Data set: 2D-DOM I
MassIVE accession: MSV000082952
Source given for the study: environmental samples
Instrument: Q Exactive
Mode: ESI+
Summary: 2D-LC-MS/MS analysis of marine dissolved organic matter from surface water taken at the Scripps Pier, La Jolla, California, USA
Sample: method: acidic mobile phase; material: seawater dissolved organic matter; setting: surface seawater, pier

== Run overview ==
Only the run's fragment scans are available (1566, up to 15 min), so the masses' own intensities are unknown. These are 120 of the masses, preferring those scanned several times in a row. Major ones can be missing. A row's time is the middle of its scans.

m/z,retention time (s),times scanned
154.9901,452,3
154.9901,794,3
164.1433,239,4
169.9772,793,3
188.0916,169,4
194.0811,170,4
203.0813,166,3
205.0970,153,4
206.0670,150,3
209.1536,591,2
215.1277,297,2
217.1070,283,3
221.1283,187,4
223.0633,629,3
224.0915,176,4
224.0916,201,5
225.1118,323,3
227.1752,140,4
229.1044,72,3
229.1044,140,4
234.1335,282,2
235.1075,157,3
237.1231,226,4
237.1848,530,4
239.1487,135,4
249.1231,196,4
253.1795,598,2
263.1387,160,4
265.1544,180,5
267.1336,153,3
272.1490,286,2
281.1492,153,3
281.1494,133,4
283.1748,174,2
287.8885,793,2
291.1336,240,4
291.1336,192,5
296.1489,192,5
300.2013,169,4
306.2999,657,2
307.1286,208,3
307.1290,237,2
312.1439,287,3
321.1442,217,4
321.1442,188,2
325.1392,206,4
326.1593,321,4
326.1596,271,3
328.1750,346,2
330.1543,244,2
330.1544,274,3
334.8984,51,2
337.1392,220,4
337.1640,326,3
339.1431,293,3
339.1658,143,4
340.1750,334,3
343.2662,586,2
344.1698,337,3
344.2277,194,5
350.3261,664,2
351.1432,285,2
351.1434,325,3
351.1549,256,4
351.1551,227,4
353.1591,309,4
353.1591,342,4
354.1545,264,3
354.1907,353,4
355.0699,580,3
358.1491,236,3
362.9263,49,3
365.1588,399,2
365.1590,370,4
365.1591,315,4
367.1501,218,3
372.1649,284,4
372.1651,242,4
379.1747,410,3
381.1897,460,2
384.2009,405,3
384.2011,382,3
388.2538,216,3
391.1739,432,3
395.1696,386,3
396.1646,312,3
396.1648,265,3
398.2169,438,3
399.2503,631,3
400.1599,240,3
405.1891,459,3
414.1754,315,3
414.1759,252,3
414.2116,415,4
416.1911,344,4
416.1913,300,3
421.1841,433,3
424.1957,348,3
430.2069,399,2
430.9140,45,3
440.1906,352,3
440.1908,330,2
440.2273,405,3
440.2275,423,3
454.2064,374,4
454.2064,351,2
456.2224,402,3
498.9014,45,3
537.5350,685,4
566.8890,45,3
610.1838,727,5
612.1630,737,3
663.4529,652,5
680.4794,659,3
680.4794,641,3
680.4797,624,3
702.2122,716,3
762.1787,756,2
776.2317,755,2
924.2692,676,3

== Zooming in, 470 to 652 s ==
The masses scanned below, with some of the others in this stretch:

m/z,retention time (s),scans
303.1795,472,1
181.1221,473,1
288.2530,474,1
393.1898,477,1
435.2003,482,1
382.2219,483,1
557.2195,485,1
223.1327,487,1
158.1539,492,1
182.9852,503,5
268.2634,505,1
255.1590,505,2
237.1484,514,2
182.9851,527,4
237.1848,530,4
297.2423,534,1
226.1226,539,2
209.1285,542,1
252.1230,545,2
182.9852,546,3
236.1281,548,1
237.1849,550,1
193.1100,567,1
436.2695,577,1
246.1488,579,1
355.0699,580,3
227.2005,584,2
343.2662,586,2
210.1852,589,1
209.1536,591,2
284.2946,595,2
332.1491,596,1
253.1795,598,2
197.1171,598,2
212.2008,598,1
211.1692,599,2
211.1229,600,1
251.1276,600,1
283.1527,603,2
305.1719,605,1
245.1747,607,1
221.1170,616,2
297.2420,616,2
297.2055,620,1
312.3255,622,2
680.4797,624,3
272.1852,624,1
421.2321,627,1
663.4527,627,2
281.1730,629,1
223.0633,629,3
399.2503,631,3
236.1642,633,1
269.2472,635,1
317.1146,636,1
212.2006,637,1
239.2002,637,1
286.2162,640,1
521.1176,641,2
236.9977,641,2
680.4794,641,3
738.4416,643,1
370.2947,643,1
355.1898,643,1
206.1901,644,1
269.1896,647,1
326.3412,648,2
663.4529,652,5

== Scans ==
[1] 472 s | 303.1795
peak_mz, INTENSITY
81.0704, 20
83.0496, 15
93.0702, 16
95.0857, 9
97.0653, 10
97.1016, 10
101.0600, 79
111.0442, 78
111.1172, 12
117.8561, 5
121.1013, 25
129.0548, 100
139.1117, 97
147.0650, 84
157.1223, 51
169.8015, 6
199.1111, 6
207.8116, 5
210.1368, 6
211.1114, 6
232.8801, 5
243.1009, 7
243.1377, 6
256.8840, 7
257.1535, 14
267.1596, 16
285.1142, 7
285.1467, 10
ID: The ion is C15H27O6+.
Annotated peaks:
  81.0704 C6H9+
  83.0496 C5H7O+
  93.0702 C7H9+
  95.0857 C7H11+
  97.0653 C6H9O+
  97.1016 C7H13+
  101.0600 C5H9O2+
  111.0442 C6H7O2+
  111.1172 C8H15+
  121.1013 C9H13+
  129.0548 C6H9O3+
  139.1117 C9H15O+
  147.0650 C6H11O4+
  157.1223 C9H17O2+
  199.1111 C14H15O+
  267.1596 C15H23O4+ loss of 2 H2O

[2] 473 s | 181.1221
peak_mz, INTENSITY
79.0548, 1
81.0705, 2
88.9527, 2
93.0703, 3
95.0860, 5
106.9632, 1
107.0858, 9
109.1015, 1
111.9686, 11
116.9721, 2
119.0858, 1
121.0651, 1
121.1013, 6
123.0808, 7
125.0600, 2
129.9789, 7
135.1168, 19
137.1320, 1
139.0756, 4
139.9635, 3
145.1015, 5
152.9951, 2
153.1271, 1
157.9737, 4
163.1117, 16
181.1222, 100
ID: The ion is C11H17O2+.
Annotated peaks:
  79.0548 C6H7+
  81.0705 C6H9+
  93.0703 C7H9+ loss of C4H8O2
  95.0860 C7H11+ loss of C4H6O2
  107.0858 C8H11+ loss of C3H6O2
  109.1015 C8H13+ loss of C3H4O2
  119.0858 C9H11+ loss of C2H6O2
  121.0651 C8H9O+ loss of C3H8O
  121.1013 C9H13+ loss of C2H4O2
  123.0808 C8H11O+ loss of C3H6O
  125.0600 C7H9O2+ loss of C4H8
  135.1168 C10H15+ loss of CH2O2
  137.1320 C10H17+ loss of CO2
  139.0756 C8H11O2+ loss of C3H6
  145.1015 C11H13+ loss of 2 H2O
  153.1271 C10H17O+ loss of CO
  163.1117 C11H15O+ loss of H2O
  181.1222 precursor
Ranked candidates for C11H16O2 [M+H]+:
  Dihydroactinidiolide, CC1(C)CCCC2(C)OC(=O)C=C12 34%
  something else 66%

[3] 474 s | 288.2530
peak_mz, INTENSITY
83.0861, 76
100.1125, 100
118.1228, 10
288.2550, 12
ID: Likely formula C16H33NO3 ([M+H]+, ion C16H34NO3+).
Annotated peaks:
  83.0861 C6H11+
  100.1125 C6H14N+
  118.1228 C6H16NO+
  288.2550 precursor
Ranked candidates for C16H33NO3 [M+H]+:
  NCCCCCCOC(=O)CCCCCCCCCO (in silico) 8%
  O=C(CCCCCCCCCO)NCCCCCCO (in silico) 3%
  something else 89%

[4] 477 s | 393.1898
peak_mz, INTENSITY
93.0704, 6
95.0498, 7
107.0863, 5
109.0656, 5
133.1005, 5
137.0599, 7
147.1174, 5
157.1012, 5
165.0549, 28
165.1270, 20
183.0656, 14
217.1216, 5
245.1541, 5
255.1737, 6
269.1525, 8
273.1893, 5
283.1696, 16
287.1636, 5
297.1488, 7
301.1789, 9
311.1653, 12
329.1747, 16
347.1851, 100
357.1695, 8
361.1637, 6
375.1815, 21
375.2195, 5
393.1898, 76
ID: Likely formula C21H28O7 ([M+H]+, ion C21H29O7+).
Annotated peaks:
  93.0704 C7H9+
  95.0498 C6H7O+
  107.0863 C8H11+
  109.0656 C7H9O+
  133.1005 C10H13+
  137.0599 C8H9O2+
  147.1174 C11H15+
  157.1012 C12H13+
  165.0549 C9H9O3+
  165.1270 C11H17O+
  183.0656 C9H11O4+
  217.1216 C14H17O2+
  245.1541 C16H21O2+
  255.1737 C18H23O+
  283.1696 C19H23O2+
  287.1636 C18H23O3+
  297.1488 C19H21O3+
  311.1653 C20H23O3+
  329.1747 C20H25O4+ loss of CH2O2 + H2O
  347.1851 C20H27O5+ loss of CH2O2
  357.1695 C21H25O5+ loss of 2 H2O
  361.1637 C20H25O6+ loss of CH4O
  375.1815 C21H27O6+ loss of H2O
  393.1898 precursor

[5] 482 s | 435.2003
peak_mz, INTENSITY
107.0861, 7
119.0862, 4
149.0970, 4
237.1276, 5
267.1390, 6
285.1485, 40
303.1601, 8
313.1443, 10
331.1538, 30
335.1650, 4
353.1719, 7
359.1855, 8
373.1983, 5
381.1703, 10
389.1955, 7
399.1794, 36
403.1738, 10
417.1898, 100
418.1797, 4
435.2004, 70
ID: Likely formula C23H30O8 ([M+H]+, ion C23H31O8+).
Annotated peaks:
  107.0861 C8H11+
  119.0862 C9H11+
  149.0970 C10H13O+
  237.1276 C17H17O+
  267.1390 C18H19O2+
  285.1485 C18H21O3+
  303.1601 C18H23O4+
  313.1443 C19H21O4+
  331.1538 C19H23O5+
  335.1650 C22H23O3+
  359.1855 C21H27O5+ loss of C2H4O3
  381.1703 C23H25O5+ loss of 3 H2O
  389.1955 C22H29O6+ loss of CH2O2
  399.1794 C23H27O6+ loss of 2 H2O
  417.1898 C23H29O7+ loss of H2O
  435.2004 precursor

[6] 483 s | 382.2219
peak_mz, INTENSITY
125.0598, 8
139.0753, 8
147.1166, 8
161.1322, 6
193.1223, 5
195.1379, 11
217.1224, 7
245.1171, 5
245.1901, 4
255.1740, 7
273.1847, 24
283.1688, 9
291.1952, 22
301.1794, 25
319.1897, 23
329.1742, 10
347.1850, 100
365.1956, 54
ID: Likely formula C20H28O6 ([M+NH4]+, ion C20H32NO6+).
Annotated peaks:
  125.0598 C7H9O2+
  139.0753 C8H11O2+
  147.1166 C11H15+
  161.1322 C12H17+
  193.1223 C12H17O2+
  195.1379 C12H19O2+
  217.1224 C14H17O2+
  245.1901 C17H25O+
  255.1740 C18H23O+
  273.1847 C18H25O2+
  283.1688 C19H23O2+
  291.1952 C18H27O3+ loss of C2H5NO3
  301.1794 C19H25O3+
  319.1897 C19H27O4+ loss of CH5NO2
  329.1742 C20H25O4+ loss of 2 H2O + NH3
  347.1850 C20H27O5+ loss of H2O + NH3
  365.1956 C20H29O6+ loss of NH3

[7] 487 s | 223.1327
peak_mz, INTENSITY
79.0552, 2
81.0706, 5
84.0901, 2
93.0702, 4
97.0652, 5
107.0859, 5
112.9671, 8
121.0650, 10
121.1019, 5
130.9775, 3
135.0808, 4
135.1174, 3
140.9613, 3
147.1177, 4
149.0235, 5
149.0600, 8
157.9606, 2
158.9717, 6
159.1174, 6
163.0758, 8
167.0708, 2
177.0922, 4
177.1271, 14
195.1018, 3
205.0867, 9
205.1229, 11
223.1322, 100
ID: The ion is C13H19O3+.
Annotated peaks:
  79.0552 C6H7+
  81.0706 C6H9+
  93.0702 C7H9+
  97.0652 C6H9O+
  107.0859 C8H11+
  121.0650 C8H9O+
  121.1019 C9H13+
  135.0808 C9H11O+ loss of C4H8O2
  135.1174 C10H15+ loss of C3H4O3
  147.1177 C11H15+ loss of C2H4O3
  149.0600 C9H9O2+ loss of C4H10O
  159.1174 C12H15+ loss of CH2O2 + H2O
  163.0758 C10H11O2+ loss of C3H8O
  167.0708 C9H11O3+ loss of C4H8
  177.1271 C12H17O+ loss of CH2O2
  195.1018 C11H15O3+ loss of C2H4
  205.1229 C13H17O2+ loss of H2O
  223.1322 precursor

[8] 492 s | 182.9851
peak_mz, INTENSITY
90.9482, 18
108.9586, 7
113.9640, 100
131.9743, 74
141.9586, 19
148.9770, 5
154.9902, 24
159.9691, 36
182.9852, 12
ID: Likely inorganic or metal-containing ion.

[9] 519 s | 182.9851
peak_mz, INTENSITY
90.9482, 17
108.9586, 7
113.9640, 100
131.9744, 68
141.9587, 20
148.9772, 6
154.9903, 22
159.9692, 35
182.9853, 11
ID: Likely inorganic or metal-containing ion.

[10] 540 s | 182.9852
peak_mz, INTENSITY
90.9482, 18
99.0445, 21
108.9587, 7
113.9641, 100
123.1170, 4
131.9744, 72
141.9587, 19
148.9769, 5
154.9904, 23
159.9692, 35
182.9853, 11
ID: Likely inorganic or metal-containing ion. This scan alone may not settle the call.

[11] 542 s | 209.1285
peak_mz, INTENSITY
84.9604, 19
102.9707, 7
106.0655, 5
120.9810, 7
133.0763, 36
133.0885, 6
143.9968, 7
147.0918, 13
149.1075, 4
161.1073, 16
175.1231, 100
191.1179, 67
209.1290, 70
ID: The ion is C11H17N2O2+. Likely class: Benzene and substituted derivatives.
Annotated peaks:
  106.0655 C7H8N+
  133.0763 C8H9N2+ loss of C3H8O2
  147.0918 C9H11N2+ loss of C2H6O2
  149.1075 C9H13N2+ loss of C2H4O2
  161.1073 C10H13N2+ loss of CH4O2
  191.1179 C11H15N2O+ loss of H2O
  209.1290 precursor

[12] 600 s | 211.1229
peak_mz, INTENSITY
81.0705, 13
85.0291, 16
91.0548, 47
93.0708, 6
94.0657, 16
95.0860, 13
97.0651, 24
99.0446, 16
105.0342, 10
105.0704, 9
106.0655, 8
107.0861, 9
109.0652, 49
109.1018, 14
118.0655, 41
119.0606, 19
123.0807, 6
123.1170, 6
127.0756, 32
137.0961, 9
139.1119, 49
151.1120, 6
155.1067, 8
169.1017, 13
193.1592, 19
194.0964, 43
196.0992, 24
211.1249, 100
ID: Losses from the precursor: NH3 to 194.0964. Fragments with one fitting formula: 169.1017 C13H13+, 119.0606 C7H7N2+, 118.0655 C8H8N+, 109.1018 C8H13+, 107.0861 C8H11+, 106.0655 C7H8N+, 105.0704 C8H9+, 95.0860 C7H11+, 94.0657 C6H8N+, 91.0548 C7H7+, 81.0705 C6H9+.

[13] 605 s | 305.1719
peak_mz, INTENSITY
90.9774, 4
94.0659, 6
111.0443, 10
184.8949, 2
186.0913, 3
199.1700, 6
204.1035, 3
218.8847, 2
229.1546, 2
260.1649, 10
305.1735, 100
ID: The ion is C16H26NaO4+. This ion alone may not settle the call.

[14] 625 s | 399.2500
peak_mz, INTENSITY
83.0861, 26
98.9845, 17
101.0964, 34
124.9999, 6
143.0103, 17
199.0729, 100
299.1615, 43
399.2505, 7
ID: [M+H]+ of Tri(butoxyethyl)phosphate (C18H39O7P); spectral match. CCCCOCCOP(=O)(OCCOCCCC)OCCOCCCC.
Annotated peaks:
  83.0861 C6H11+
  98.9845 H4O4P+
  101.0964 C6H13O+ (*CCOCCCC)
  124.9999 C2H6O4P+
  143.0103 C2H8O5P+
  199.0729 C6H16O5P+
  299.1615 C12H28O6P+ (*OP(=O)(OCCOCCCC)OCCOCCCC)
  399.2505 precursor

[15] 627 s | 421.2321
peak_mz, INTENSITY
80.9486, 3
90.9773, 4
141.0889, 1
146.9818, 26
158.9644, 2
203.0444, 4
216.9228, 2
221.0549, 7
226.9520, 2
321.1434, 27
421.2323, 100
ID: Appears at about the same time as scan 14, and the two masses fit one molecule, C18H39O7P, as [M+H]+ there and [M+Na]+ here. So this ion is probably C18H39NaO7P+.
Annotated peaks:
  141.0889 C6H14NaO2+
  146.9818 C2H5NaO4P+
  203.0444 C6H13NaO4P+
  221.0549 C6H15NaO5P+
  321.1434 C12H27NaO6P+
  421.2323 precursor
Ranked candidates for C18H39O7P [M+Na]+:
  Tri(butoxyethyl)phosphate, CCCCOCCOP(=O)(OCCOCCCC)OCCOCCCC 17%
  something else 83%

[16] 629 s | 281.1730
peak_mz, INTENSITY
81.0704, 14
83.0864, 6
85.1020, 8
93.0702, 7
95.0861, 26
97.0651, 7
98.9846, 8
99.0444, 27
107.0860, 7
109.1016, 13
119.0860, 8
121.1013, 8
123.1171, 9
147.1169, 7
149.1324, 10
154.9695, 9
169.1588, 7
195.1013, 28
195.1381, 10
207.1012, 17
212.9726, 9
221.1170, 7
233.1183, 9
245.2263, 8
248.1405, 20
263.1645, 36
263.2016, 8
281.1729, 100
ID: Fragments with one fitting formula: 169.1588 C11H21O+, 149.1324 C11H17+, 147.1169 C11H15+, 123.1171 C9H15+, 121.1013 C9H13+, 109.1016 C8H13+, 99.0444 C5H7O2+, 97.0651 C6H9O+, 95.0861 C7H11+, 85.1020 C6H13+, 81.0704 C6H9+. Tentative formulas, best first: C10H26N4O3P+, score 0.18.

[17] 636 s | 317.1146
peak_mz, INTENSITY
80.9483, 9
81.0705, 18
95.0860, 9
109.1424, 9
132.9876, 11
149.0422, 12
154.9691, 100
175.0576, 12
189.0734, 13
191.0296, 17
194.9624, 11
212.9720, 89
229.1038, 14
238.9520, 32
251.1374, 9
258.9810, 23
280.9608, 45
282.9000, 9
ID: Fragments with one fitting formula: 95.0860 C7H11+, 81.0705 C6H9+.

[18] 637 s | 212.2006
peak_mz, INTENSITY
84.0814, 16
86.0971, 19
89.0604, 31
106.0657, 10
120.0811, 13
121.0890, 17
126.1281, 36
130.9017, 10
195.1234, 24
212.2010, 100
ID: Likely formula C13H25NO ([M+H]+, ion C13H26NO+).

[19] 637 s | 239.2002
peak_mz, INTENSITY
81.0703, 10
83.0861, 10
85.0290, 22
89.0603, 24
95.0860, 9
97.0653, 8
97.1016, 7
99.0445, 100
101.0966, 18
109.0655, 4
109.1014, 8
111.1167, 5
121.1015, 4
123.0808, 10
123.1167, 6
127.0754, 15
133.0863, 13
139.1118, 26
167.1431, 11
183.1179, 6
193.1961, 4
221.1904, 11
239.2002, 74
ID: The ion is C15H27O2+.
Annotated peaks:
  81.0703 C6H9+
  83.0861 C6H11+
  85.0290 C4H5O2+
  95.0860 C7H11+
  97.0653 C6H9O+
  97.1016 C7H13+
  99.0445 C5H7O2+
  101.0966 C6H13O+
  109.0655 C7H9O+
  109.1014 C8H13+
  111.1167 C8H15+
  121.1015 C9H13+
  123.0808 C8H11O+
  123.1167 C9H15+
  127.0754 C7H11O2+
  139.1118 C9H15O+
  167.1431 C11H19O+ loss of C4H8O
  193.1961 C14H25+ loss of CH2O2
  221.1904 C15H25O+ loss of H2O
  239.2002 precursor

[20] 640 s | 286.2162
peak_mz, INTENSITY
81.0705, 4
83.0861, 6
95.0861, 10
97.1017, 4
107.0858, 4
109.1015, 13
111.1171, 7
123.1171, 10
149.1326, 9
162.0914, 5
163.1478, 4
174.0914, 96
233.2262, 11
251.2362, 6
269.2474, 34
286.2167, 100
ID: The ion is C19H28NO+.
Annotated peaks:
  81.0705 C6H9+
  83.0861 C6H11+
  95.0861 C7H11+
  97.1017 C7H13+
  107.0858 C8H11+
  109.1015 C8H13+
  111.1171 C8H15+
  123.1171 C9H15+
  149.1326 C11H17+
  162.0914 C10H12NO+
  163.1478 C12H19+
  174.0914 C11H12NO+
  286.2167 precursor

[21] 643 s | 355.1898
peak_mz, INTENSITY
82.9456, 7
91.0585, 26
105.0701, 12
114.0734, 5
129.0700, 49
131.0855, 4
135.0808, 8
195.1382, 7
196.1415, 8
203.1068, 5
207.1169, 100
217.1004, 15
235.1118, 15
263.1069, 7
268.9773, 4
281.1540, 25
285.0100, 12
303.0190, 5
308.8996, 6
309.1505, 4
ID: Likely formula C22H26O4 ([M+H]+, ion C22H27O4+).
Annotated peaks:
  105.0701 C8H9+
  129.0700 C10H9+
  131.0855 C10H11+
  135.0808 C9H11O+
  195.1382 C12H19O2+
  203.1068 C13H15O2+
  207.1169 C16H15+
  235.1118 C17H15O+
  281.1540 C19H21O2+ loss of C3H6O2
Ranked candidates for C22H26O4 [M+H]+:
  CCOC(=O)C(CCC(C(=O)OCC)c1ccccc1)c1ccccc1 (in silico) 10%
  something else 90%

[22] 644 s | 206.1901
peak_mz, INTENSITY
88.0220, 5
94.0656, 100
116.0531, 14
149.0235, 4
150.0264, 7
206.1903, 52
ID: Likely formula C14H23N ([M+H]+, ion C14H24N+).
Annotated peaks:
  94.0656 C6H8N+
  206.1903 precursor

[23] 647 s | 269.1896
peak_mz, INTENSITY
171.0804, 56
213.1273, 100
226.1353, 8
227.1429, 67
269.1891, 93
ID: The ion is C19H25O+.
Annotated peaks:
  171.0804 C12H11O+ loss of C7H14
  213.1273 C15H17O+ loss of C4H8
  227.1429 C16H19O+ loss of C3H6
  269.1891 precursor

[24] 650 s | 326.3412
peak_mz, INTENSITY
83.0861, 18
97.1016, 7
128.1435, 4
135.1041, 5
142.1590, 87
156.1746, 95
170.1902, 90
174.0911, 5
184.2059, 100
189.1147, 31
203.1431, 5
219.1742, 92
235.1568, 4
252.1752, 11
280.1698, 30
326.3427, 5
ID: The ion is C21H44NO+.
Annotated peaks:
  83.0861 C6H11+
  97.1016 C7H13+
  128.1435 C8H18N+
  142.1590 C9H20N+
  156.1746 C10H22N+
  170.1902 C11H24N+
  184.2059 C12H26N+
  326.3427 precursor

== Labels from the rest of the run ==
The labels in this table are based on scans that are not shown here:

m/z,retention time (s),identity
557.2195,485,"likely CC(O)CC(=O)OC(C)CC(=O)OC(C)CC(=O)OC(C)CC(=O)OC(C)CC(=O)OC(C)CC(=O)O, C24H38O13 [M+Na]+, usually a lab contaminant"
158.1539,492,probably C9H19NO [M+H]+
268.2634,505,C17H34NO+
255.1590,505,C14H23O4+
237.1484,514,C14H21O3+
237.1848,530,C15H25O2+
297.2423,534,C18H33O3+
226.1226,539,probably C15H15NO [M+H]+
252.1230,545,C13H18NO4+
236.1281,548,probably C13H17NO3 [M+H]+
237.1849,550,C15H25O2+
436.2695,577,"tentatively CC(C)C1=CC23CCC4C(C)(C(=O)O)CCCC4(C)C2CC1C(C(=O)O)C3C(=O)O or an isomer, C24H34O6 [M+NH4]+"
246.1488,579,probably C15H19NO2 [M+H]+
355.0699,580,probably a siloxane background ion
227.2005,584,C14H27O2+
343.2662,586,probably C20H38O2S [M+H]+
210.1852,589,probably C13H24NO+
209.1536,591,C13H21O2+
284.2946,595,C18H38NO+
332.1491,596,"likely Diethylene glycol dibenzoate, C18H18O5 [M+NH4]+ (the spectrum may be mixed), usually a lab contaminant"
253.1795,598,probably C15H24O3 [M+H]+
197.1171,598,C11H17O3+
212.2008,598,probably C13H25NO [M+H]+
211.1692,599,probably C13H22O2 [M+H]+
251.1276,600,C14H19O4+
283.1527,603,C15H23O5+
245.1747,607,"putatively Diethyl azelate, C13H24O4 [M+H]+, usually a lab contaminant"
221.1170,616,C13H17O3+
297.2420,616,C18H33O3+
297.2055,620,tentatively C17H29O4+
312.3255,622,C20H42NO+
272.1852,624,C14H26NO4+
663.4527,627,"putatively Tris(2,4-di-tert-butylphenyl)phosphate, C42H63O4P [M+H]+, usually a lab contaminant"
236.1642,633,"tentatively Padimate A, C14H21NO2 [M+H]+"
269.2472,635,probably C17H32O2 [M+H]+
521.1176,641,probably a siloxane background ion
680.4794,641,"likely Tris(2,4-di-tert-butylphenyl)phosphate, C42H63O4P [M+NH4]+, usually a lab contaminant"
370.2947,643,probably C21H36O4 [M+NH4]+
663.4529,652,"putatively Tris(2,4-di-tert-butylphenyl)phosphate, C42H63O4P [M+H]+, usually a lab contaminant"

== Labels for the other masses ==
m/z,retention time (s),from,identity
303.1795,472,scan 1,C15H27O6+
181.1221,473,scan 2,C11H17O2+
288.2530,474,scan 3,probably C16H33NO3 [M+H]+
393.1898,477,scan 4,probably C21H28O7 [M+H]+
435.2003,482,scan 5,probably C23H30O8 [M+H]+
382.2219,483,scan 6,probably C20H28O6 [M+NH4]+
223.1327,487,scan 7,C13H19O3+
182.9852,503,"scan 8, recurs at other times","probably an inorganic or metal-containing ion (perhaps background, or a peak's tail)"
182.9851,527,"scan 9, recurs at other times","probably an inorganic or metal-containing ion (perhaps background, or a peak's tail)"
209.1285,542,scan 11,C11H17N2O2+
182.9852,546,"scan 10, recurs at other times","probably an inorganic or metal-containing ion (perhaps background, or a peak's tail)"
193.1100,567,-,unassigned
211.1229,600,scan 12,unassigned
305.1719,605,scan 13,probably C16H26NaO4+
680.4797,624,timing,"probably [M+NH4]+ of the molecule that gives 663.4527 (putatively Tris(2,4-di-tert-butylphenyl)phosphate), usually a lab contaminant"
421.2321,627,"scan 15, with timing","probably [M+Na]+ of the molecule that gives 399.2503 (putatively Tri(butoxyethyl)phosphate), usually a lab contaminant"
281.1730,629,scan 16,unassigned
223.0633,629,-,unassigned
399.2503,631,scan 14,"putatively Tri(butoxyethyl)phosphate, C18H39O7P [M+H]+, usually a lab contaminant"
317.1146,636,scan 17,unassigned
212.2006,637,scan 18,probably C13H25NO [M+H]+
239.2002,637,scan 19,C15H27O2+
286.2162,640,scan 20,C19H28NO+
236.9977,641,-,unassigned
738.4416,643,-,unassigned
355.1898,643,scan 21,probably C22H26O4 [M+H]+
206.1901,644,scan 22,probably C14H23N [M+H]+
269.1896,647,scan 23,C19H25O+
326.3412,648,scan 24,C21H44NO+

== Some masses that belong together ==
- At 627 s, 2 masses probably come from one molecule, putatively Tris(2,4-di-tert-butylphenyl)phosphate (C42H63O4P), usually a lab contaminant: 663.4527 [M+H]+ and 680.4797 [M+NH4]+.
- At 631 s, 2 masses probably come from one molecule, putatively Tri(butoxyethyl)phosphate (C18H39O7P), usually a lab contaminant: 399.2503 [M+H]+ and 421.2321 [M+Na]+.